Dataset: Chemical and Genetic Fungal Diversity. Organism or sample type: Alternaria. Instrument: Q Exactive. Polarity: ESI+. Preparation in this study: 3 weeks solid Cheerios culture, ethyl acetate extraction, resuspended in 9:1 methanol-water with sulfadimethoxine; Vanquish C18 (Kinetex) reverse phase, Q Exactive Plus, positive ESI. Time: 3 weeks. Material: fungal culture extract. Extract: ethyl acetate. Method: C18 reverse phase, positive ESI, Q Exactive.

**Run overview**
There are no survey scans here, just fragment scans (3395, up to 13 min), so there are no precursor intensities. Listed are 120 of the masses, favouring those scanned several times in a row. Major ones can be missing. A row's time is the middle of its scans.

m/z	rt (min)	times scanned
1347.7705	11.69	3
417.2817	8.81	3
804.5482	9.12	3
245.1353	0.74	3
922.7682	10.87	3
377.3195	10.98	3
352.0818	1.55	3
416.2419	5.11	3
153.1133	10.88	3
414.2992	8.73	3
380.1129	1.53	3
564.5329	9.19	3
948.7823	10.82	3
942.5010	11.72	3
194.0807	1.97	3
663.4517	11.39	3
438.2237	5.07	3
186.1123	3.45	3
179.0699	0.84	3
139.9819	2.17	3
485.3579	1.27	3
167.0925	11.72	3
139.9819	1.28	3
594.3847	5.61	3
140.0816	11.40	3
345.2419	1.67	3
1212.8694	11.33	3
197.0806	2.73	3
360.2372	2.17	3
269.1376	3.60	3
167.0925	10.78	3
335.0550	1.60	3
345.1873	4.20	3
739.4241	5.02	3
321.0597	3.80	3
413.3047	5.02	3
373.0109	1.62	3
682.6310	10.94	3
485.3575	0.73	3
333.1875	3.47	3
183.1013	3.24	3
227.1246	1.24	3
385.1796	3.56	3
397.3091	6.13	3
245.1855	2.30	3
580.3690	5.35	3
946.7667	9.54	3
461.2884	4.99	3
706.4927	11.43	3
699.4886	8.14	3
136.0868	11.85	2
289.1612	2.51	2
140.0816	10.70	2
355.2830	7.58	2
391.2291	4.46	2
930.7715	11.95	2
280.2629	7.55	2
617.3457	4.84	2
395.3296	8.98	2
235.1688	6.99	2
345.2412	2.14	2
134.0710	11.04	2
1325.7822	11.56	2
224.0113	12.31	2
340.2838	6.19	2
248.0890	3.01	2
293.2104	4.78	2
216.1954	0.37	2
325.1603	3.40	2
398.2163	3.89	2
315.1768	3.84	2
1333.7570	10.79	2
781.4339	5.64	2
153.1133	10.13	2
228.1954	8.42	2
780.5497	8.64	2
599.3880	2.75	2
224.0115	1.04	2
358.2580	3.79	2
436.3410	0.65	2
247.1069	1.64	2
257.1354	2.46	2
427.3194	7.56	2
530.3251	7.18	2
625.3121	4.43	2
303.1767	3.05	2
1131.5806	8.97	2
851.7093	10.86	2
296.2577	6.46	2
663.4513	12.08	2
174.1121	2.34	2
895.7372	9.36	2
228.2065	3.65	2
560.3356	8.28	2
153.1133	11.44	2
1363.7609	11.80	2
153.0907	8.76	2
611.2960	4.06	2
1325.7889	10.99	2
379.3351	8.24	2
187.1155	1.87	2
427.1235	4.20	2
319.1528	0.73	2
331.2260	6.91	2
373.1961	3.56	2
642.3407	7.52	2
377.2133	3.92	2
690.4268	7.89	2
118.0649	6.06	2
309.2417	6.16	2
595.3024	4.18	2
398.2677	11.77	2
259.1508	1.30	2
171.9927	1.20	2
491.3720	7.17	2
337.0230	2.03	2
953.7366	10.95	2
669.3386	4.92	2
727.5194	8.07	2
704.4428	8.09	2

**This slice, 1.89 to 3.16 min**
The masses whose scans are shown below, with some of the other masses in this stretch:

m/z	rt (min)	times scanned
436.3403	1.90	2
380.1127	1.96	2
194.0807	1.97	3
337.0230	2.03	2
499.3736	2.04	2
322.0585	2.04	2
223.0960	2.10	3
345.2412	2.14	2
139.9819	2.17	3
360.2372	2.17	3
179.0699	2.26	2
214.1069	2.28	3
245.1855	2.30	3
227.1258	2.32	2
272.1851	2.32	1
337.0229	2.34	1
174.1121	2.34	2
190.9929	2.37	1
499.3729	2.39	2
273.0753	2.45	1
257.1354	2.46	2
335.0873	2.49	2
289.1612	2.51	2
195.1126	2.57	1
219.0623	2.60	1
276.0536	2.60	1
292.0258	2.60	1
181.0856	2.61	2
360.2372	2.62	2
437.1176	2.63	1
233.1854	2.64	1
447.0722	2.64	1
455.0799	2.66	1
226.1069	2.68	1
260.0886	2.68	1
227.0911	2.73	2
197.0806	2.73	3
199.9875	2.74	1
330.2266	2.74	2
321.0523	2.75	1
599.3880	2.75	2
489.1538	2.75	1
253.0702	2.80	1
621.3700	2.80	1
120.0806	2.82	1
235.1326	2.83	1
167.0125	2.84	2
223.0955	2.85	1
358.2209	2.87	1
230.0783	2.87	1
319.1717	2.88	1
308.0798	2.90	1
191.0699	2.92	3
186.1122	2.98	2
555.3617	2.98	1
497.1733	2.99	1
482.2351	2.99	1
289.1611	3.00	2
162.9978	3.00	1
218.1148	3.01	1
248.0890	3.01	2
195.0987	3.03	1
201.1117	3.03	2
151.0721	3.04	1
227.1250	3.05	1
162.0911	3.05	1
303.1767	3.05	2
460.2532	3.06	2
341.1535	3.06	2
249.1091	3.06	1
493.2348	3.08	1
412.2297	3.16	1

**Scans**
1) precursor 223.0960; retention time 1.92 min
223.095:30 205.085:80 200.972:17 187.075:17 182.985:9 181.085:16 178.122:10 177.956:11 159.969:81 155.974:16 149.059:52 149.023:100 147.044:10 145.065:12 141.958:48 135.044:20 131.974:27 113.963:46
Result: C12H15O4+; most likely C12H14O4 as [M+H]+. No structure assigned. Estimated probability 0.98.

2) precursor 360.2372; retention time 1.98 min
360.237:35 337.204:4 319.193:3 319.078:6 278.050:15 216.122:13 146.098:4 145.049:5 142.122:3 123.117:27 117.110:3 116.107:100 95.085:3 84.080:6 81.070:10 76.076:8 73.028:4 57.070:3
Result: C18H34NO6+; most likely C18H33NO6 as [M+H]+. No structure assigned. Estimated probability 0.93.

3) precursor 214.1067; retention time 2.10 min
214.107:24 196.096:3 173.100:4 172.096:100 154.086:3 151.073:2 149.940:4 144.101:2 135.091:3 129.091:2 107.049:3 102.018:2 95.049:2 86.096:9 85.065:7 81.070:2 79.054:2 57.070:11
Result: Fragments: 172.096 C8H14NO3+, 86.096 C5H12N+, 85.065 C5H9O+, 57.070 C4H9+. The ion is C10H16NO4+. Estimated probability 1.00.

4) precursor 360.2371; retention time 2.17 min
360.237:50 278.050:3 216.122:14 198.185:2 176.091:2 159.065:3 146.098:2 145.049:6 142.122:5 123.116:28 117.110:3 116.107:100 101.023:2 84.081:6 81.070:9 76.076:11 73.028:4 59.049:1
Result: C18H34NO6+; most likely C18H33NO6 as [M+H]+. No structure assigned. Estimated probability 0.95.

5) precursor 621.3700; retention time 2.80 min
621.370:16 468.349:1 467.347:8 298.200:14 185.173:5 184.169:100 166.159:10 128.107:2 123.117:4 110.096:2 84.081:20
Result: Low-mass fragments fit 166.159 C11H20N+, 84.081 C5H10N+. Commonly read as 84.081 (lysine or pipecolate immonium), though other structures fit. No formula scored well. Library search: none.

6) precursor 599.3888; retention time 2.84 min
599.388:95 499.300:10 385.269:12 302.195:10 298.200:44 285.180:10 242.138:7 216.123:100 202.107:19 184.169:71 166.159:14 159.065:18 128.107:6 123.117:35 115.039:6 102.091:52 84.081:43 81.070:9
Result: Assigned ions: 298.200 C16H28NO4+, 216.123 C10H18NO4+, 184.169 C11H22NO+, 102.091 C5H12NO+. Best ion formula, uncertain: C31H55N2O9+. Estimated probability 0.67.

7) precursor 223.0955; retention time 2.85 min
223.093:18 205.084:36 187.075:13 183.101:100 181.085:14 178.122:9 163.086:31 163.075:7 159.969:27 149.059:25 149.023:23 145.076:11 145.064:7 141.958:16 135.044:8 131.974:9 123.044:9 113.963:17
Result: Precursor loses H2O to 205.084, 2 H2O to 187.075, C2H2O to 181.085. Fragment formulas: 187.075 C12H11O2+, 181.085 C10H13O3+, 149.059 C9H9O2+, 149.023 C8H5O3+. C12H15O4+; most likely C12H14O4 as [M+H]+. No structure assigned. Estimated probability 0.89.

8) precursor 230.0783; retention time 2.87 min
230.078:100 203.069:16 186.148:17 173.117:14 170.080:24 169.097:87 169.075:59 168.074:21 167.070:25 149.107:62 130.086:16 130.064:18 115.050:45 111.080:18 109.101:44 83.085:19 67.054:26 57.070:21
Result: The ion is C11H13NNaO3+. This ion alone may not settle the call.

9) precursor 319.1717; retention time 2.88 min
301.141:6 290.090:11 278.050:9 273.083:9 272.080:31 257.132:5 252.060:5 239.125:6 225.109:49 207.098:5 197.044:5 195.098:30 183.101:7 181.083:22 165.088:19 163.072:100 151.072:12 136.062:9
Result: Fragment formulas: 225.109 C8H13N6O2+, 165.088 C6H9N6+, 163.072 C6H7N6+, 136.062 C5H6N5+. [M+H]+ of C11H22N6O5; a weak lead is COCN(CO)c1nc(NCO)nc(N(COC)COC)n1 or something close to it. Estimated probability 0.52.
Structure candidates for C11H22N6O5 [M+H]+, most likely first: COCN(CO)c1nc(NCO)nc(N(COC)COC)n1 0.30; COCNc1nc(N(CO)COC)nc(N(CO)COC)n1 0.24; none of these 0.46

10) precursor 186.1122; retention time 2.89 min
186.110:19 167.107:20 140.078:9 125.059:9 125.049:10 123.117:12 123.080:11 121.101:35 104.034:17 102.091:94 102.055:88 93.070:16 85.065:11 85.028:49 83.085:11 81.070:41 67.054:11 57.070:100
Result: Precursor loses C5H7NO3 to 57.070. Fragment formulas: 102.091 C5H12NO+, 102.055 C4H8NO2+, 57.070 C4H9+. C9H16NO3+; most likely C9H15NO3 as [M+H]+. No structure assigned. Estimated probability 0.82.
Structure candidates for C9H15NO3 [M+H]+, most likely first: CC(=O)CC(=O)NC(=O)CC(C)C (in silico) 0.07; 2-methyl-N-(3-oxobutanoyl)butanamide, CCC(C)C(=O)NC(=O)CC(C)=O 0.06; N-(3-oxobutanoyl)pentanamide, CCCCC(=O)NC(=O)CC(C)=O 0.04; none of these 0.83

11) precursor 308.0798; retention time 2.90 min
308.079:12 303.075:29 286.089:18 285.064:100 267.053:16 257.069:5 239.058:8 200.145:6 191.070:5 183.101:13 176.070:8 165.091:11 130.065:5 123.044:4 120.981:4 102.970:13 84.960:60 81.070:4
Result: Low-mass fragments fit 165.091 C10H13O2+, 130.065 C9H8N+. No formula scored well. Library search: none.

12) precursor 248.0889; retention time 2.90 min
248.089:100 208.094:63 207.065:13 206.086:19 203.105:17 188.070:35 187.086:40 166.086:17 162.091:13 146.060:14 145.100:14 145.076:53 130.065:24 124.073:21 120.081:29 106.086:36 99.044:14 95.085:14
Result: Best ion formula, uncertain: C11H15NNaO4+. This scan alone may not settle the call. Estimated probability 0.81.

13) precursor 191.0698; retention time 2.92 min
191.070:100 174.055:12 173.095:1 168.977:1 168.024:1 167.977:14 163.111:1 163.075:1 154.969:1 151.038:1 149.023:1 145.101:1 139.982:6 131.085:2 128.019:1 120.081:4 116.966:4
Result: Low-mass fragments fit 131.085 C10H11+. No formula scored well. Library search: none.

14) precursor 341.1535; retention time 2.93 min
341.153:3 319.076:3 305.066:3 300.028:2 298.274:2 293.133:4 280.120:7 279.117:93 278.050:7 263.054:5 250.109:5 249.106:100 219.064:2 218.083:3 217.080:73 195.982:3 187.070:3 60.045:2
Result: Fragment formulas: 279.117 C9H16N6NaO3+, 249.106 C8H14N6NaO2+. C11H22N6NaO5+; most likely C11H22N6O5 as [M+Na]+. No structure assigned. Estimated probability 0.76.
Structure candidates for C11H22N6O5 [M+Na]+, most likely first: COCNc1nc(N(CO)COC)nc(N(CO)COC)n1 0.20; COCN(CO)c1nc(NCO)nc(N(COC)COC)n1 0.17; none of these 0.63

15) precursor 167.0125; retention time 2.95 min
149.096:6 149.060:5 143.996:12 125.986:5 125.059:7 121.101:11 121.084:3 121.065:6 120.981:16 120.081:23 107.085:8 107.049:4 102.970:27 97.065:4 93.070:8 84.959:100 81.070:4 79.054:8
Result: Probably not a sample metabolite as such: calcium adduct ion, CaC5H7N2O2+. Estimated probability 0.86.

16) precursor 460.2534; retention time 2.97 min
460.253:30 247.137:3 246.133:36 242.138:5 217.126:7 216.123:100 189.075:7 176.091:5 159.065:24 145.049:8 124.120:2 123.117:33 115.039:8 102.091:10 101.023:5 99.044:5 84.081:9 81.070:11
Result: Peaks explained: 246.133 C11H20NO5+, 216.123 C10H18NO4+, 123.117 C9H15+. Best ion formula, uncertain: C22H38NO9+. Estimated probability 0.87.

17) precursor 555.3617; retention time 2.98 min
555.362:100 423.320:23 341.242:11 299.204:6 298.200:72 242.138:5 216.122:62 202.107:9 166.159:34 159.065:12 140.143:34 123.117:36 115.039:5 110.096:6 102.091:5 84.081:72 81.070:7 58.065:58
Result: Precursor loses C5H8O4 to 423.320. Fragments: 298.200 C16H28NO4+, 84.081 C5H10N+. C29H51N2O8+; most likely C29H50N2O8 as [M+H]+. No structure assigned. Estimated probability 0.90.

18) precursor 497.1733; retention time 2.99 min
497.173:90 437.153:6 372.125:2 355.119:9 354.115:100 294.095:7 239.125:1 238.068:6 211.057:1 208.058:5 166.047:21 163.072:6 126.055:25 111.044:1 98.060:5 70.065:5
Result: Assigned product ions: 354.115 C14H21NNaO8+, 126.055 C6H8NO2+. C20H30N2NaO11+; most likely C20H30N2O11 as [M+Na]+. No structure assigned. Estimated probability 0.82.

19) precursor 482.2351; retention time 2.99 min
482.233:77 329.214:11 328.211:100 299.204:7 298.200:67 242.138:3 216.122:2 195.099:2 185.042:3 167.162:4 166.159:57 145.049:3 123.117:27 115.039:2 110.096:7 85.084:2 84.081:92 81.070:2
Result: C22H37NNaO9+; most likely C22H37NO9 as [M+Na]+. No structure assigned. This ion alone may not settle the call. Estimated probability 0.81.

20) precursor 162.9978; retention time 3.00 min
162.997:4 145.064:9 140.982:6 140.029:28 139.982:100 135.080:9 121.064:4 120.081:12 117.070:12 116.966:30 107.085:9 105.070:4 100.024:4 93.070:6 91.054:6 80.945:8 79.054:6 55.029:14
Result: Reads as inorganic or metal-containing ion. This scan alone may not settle the call. Estimated probability 0.78.

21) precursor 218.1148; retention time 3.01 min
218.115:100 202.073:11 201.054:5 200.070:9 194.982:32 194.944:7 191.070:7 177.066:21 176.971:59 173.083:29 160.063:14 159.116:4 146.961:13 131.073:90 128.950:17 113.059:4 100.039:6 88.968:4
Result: The ion is C11H17NNaO2+. This ion alone may not settle the call. Some main peaks are unassigned, so the spectrum may be mixed.

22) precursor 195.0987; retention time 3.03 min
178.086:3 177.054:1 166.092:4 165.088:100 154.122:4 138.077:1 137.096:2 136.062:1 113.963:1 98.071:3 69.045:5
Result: Precursor loses CH2O to 165.088. Best ion formula, uncertain: C7H11N6O+. Possibly formed in the source. Estimated probability 0.88.

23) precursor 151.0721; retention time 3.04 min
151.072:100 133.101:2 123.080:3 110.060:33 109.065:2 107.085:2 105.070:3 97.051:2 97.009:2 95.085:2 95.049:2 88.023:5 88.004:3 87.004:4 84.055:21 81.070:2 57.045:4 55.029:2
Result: Low-mass fragments fit 110.060 C6H8NO+, 95.085 C7H11+, 84.055 C3H6N3+, 81.070 C6H9+, 57.045 C2H5N2+. No formula scored well. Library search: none.

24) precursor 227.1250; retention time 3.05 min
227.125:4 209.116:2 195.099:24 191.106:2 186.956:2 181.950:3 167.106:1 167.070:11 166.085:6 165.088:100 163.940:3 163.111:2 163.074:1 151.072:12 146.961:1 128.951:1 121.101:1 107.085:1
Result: Precursor loses CH4O to 195.099. Best ion formula, uncertain: C10H20NaO4+. This spectrum alone may not be enough to confirm it. Estimated probability 0.60.

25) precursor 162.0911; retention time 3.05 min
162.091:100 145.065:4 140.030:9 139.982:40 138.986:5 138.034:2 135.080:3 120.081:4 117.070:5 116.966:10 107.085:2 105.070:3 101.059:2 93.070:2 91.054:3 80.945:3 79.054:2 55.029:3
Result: Precursor loses NH3 to 145.065, C2H2O to 120.081, CH3NO to 117.070. Assigned product ions: 145.065 C10H9O+, 120.081 C8H10N+, 117.070 C9H9+. Best ion formula, uncertain: C10H12NO+.

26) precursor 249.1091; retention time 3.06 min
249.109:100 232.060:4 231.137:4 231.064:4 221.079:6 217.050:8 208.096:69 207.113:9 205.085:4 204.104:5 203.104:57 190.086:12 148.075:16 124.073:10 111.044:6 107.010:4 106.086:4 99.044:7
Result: Precursor loses CH2O2 to 203.104. The ion is C12H18NaO4+. This ion alone may not settle the call.

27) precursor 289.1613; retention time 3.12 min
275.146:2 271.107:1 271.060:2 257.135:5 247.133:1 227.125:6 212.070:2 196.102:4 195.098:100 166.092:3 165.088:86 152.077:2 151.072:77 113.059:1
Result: Fragment formulas: 257.135 C9H17N6O3+, 227.125 C8H15N6O2+, 195.098 C7H11N6O+. Tentatively COCN(CO)c1nc(N)nc(N(COC)COC)n1 (C10H20N6O4, [M+H]+). Estimated probability 0.50. Likely class: Organooxygen compounds.
Structure candidates for C10H20N6O4 [M+H]+, most likely first: COCN(CO)c1nc(N)nc(N(COC)COC)n1 0.50; COCNc1nc(NCOC)nc(N(CO)COC)n1 0.13; none of these 0.37

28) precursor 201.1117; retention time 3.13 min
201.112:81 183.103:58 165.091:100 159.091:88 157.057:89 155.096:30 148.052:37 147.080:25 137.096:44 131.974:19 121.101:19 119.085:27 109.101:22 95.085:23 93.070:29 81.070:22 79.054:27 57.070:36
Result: Precursor loses 2 H2O to 165.091, 3 H2O to 147.080, CH2O2 + H2O to 137.096. Assigned ions: 165.091 C10H13O2+, 137.096 C9H13O+, 93.070 C7H9+, 57.070 C4H9+. C10H17O4+; most likely C10H16O4 as [M+H]+. No structure assigned.

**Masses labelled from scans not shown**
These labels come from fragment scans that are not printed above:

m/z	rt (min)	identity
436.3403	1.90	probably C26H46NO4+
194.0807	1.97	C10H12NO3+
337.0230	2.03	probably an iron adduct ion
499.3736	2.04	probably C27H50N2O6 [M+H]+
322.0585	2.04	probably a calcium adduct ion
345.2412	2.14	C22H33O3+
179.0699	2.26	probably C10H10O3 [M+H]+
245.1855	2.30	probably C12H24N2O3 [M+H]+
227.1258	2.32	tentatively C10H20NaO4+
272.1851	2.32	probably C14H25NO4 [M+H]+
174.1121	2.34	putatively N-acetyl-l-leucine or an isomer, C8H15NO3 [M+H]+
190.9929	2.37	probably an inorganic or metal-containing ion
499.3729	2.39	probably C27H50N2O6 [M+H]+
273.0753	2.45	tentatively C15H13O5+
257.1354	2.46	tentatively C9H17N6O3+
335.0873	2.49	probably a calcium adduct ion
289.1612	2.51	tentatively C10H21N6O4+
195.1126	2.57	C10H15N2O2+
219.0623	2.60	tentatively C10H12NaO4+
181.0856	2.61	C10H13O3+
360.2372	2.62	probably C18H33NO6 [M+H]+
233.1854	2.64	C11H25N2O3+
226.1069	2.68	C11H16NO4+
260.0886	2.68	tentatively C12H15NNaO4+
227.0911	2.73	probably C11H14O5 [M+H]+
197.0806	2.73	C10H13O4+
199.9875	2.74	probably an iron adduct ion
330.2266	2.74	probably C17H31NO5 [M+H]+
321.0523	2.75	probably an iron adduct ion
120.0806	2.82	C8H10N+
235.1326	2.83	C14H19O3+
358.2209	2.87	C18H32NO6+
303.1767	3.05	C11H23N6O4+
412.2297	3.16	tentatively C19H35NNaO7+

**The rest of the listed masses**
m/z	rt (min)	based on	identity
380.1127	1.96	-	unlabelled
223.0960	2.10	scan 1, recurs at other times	probably C12H14O4 [M+H]+ (perhaps background, or a peak's tail)
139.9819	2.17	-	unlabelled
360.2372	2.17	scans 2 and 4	probably C18H33NO6 [M+H]+
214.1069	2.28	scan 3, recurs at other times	C10H16NO4+ (perhaps background, or a peak's tail)
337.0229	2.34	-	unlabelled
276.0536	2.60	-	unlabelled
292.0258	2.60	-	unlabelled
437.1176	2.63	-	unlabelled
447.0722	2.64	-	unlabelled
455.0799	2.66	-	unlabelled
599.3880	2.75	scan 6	tentatively C31H55N2O9+
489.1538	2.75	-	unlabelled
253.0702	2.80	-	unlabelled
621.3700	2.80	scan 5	unlabelled
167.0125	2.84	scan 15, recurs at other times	probably a calcium adduct ion (perhaps background, or a peak's tail)
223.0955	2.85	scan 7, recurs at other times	probably C12H14O4 [M+H]+ (perhaps background, or a peak's tail)
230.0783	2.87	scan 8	probably C11H13NNaO3+
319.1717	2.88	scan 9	tentatively COCN(CO)c1nc(NCO)nc(N(COC)COC)n1 or an isomer, C11H22N6O5 [M+H]+, usually a lab contaminant
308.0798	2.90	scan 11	unlabelled
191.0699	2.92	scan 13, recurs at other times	unlabelled (perhaps background, or a peak's tail)
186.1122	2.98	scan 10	probably C9H15NO3 [M+H]+
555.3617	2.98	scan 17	probably C29H50N2O8 [M+H]+
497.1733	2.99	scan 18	probably C20H30N2O11 [M+Na]+
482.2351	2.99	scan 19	probably C22H37NO9 [M+Na]+
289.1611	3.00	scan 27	tentatively COCN(CO)c1nc(N)nc(N(COC)COC)n1, C10H20N6O4 [M+H]+, usually a lab contaminant
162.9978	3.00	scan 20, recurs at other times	probably an inorganic or metal-containing ion (perhaps background, or a peak's tail)
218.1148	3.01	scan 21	probably C11H17NNaO2+ (the spectrum may be mixed)
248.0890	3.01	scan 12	tentatively C11H15NNaO4+
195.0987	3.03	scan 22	tentatively C7H11N6O+
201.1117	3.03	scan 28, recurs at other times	probably C10H16O4 [M+H]+ (perhaps background, or a peak's tail)
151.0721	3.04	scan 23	unlabelled
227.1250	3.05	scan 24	tentatively C10H20NaO4+
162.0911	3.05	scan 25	tentatively C10H12NO+
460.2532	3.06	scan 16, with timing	probably [M+H]+ of the molecule that gives 482.2351 (C22H37NO9)
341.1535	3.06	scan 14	probably C11H22N6O5 [M+Na]+
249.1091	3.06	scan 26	probably C12H18NaO4+
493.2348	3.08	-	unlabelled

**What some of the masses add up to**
- At 2.99 min, 2 masses probably come from one molecule, C22H37NO9: 482.2351 [M+Na]+ and 460.2532 [M+H]+.